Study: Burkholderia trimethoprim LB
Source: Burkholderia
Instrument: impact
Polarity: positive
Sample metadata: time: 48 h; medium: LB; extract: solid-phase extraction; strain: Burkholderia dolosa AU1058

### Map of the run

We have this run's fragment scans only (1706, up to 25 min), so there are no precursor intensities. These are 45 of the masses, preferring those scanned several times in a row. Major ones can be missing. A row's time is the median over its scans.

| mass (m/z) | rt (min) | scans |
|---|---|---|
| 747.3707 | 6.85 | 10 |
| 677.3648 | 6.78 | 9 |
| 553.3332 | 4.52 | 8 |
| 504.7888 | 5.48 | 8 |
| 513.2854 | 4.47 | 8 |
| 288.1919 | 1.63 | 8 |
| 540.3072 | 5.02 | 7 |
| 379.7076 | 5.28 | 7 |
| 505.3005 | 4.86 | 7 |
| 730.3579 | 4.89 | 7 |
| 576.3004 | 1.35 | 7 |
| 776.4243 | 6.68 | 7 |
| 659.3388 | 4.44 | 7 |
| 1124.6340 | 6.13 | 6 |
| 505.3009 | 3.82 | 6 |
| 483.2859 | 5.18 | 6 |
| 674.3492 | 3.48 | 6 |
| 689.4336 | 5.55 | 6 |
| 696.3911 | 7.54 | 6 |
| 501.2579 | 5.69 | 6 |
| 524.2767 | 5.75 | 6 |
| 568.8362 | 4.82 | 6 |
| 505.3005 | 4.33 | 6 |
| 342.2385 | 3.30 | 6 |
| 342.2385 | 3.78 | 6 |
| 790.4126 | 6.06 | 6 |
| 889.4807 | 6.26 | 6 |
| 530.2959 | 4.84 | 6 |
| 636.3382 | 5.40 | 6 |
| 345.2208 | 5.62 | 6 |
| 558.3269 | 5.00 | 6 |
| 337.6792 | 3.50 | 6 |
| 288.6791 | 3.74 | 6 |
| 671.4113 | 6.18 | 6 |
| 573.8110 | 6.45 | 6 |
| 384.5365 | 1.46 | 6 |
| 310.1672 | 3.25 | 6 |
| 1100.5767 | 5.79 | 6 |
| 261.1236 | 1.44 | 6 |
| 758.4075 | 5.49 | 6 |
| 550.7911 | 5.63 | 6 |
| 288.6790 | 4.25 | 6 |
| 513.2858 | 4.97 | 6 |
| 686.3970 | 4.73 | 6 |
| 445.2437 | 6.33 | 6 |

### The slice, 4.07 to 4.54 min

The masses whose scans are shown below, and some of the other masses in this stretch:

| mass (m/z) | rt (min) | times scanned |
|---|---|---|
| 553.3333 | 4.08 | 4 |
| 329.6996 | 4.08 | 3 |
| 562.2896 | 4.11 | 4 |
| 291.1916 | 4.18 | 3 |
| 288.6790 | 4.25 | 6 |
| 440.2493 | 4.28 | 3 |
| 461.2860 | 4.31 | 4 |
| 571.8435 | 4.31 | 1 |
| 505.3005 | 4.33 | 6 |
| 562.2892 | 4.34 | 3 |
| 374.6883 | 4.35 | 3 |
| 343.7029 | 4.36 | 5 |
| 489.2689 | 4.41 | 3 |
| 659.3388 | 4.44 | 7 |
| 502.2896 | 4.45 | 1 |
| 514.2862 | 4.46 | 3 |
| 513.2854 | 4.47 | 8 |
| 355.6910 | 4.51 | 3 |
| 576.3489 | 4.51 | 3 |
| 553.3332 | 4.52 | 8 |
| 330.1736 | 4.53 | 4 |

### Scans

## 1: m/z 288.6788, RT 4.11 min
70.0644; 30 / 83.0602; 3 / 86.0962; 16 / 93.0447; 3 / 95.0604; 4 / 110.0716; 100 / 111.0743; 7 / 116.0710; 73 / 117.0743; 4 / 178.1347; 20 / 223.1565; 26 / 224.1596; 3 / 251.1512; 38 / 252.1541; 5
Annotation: Fragments with one fitting formula: 86.0962 C5H12N+. No confident formula. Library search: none.

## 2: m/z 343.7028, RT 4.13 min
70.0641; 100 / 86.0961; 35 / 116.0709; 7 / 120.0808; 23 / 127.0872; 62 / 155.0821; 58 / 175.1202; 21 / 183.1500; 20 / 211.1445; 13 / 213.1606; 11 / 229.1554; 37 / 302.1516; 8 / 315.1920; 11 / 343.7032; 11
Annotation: Fragments with one fitting formula: 127.0872 C6H11N2O+, 116.0709 C5H10NO2+, 86.0961 C5H12N+. No confident formula. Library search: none.

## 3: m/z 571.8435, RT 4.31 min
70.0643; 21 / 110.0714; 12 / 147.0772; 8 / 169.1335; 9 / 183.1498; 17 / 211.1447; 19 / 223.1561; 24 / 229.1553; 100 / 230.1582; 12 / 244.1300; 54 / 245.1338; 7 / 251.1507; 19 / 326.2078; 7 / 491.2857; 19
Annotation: Fragments with one fitting formula: 147.0772 C5H11N2O3+, 110.0714 C5H8N3+. No confident formula. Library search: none.

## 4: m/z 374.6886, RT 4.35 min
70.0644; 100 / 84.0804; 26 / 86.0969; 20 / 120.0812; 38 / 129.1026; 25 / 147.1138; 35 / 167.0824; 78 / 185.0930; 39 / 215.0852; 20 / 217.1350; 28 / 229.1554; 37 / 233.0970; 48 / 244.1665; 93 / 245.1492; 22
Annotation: Fragments with one fitting formula: 167.0824 C8H11N2O2+, 129.1026 C6H13N2O+, 86.0969 C5H12N+, 84.0804 C5H10N+. No confident formula. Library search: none.

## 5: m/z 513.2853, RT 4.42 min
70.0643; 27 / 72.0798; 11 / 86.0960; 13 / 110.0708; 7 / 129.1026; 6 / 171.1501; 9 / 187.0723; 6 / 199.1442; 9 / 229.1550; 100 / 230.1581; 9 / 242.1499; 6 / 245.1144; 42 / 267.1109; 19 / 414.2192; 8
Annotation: Fragments with one fitting formula: 171.1501 C9H19N2O+, 129.1026 C6H13N2O+, 86.0960 C5H12N+. No confident formula. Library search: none.

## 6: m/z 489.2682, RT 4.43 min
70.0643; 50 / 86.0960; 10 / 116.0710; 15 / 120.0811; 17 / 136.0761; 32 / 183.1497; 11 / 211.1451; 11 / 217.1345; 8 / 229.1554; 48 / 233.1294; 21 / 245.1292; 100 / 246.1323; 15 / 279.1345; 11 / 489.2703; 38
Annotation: Tentatively CC(C)CC(N)C(=O)N1CCCC1C(=O)NC(Cc1ccc(O)cc1)C(=O)N1CCCC1C(=O)O or a related isomer (C25H36N4O6, [M+H]+). Estimated probability 0.52.
Assigned peaks:
- 70.0643 C4H8N+
- 86.0960 C5H12N+
- 116.0710 C5H10NO2+
- 136.0761 C8H10NO+
- 211.1451 C11H19N2O2+
- 217.1345 C13H17N2O+
- 233.1294 C13H17N2O2+
- 245.1292 C14H17N2O2+
- 279.1345 C14H19N2O4+
- 489.2703 precursor
Structure candidates for C25H36N4O6 [M+H]+, most likely first:
- CC(C)CC(N)C(=O)N1CCCC1C(=O)NC(Cc1ccc(O)cc1)C(=O)N1CCCC1C(=O)O: 20%
- CCC(C)C(N)C(=O)N1CCCC1C(=O)NC(Cc1ccc(O)cc1)C(=O)N1CCCC1C(=O)O (in silico): 3%
- other: 77%

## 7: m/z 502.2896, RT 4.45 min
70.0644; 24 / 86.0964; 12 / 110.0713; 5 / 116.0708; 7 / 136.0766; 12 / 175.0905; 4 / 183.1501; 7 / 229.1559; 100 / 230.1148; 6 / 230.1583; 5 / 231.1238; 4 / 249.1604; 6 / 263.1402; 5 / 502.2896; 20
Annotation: Fragments with one fitting formula: 136.0766 C8H10NO+, 116.0708 C5H10NO2+, 110.0713 C5H8N3+, 86.0964 C5H12N+. No confident formula. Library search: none.

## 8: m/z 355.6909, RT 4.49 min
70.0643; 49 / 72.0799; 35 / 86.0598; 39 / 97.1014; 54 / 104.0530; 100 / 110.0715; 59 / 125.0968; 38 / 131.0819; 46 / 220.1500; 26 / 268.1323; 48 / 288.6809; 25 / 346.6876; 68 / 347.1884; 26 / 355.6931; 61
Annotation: Fragments with one fitting formula: 131.0819 C5H11N2O2+, 125.0968 C8H13O+, 110.0715 C5H8N3+, 97.1014 C7H13+, 86.0598 C4H8NO+. No confident formula. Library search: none.

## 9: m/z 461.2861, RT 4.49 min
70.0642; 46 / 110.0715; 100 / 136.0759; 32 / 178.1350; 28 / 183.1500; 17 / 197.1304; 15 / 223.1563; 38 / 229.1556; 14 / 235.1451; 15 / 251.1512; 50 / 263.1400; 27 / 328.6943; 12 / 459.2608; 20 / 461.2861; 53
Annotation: Ion formula probably C23H37N6O4+. Estimated probability 0.57.
Assigned peaks:
- 110.0715 C5H8N3+
- 136.0759 C8H10NO+
- 178.1350 C10H16N3+
- 223.1563 C11H19N4O+
- 235.1451 C13H19N2O2+
- 251.1512 C12H19N4O2+
- 263.1400 C14H19N2O3+ loss of C9H18N4O
- 461.2861 precursor

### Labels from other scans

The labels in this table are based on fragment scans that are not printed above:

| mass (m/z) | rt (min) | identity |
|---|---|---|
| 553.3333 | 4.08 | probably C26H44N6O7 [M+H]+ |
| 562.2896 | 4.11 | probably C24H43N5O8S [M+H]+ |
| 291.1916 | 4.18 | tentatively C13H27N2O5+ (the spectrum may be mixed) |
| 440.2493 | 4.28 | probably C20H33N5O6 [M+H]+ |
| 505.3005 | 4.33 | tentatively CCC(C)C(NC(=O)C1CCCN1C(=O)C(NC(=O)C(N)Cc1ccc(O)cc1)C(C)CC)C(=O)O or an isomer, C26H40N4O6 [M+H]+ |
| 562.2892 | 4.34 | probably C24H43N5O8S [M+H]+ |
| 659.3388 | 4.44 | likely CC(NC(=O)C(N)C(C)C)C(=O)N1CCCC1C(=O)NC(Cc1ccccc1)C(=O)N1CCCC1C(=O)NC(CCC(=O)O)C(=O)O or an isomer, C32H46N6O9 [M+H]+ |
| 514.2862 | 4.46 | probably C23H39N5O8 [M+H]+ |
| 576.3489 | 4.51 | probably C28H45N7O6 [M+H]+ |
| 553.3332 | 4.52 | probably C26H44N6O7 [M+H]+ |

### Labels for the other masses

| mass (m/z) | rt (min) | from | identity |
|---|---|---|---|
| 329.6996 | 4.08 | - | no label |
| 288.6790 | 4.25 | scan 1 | no label |
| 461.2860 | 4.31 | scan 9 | tentatively C23H37N6O4+ |
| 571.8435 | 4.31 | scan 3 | no label |
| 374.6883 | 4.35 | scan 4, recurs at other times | no label (perhaps background, or a peak's tail) |
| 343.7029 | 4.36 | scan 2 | no label |
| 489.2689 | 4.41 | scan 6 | tentatively CC(C)CC(N)C(=O)N1CCCC1C(=O)NC(Cc1ccc(O)cc1)C(=O)N1CCCC1C(=O)O or an isomer, C25H36N4O6 [M+H]+ |
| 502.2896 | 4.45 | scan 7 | no label |
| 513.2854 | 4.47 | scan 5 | no label |
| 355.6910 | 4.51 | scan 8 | no label |
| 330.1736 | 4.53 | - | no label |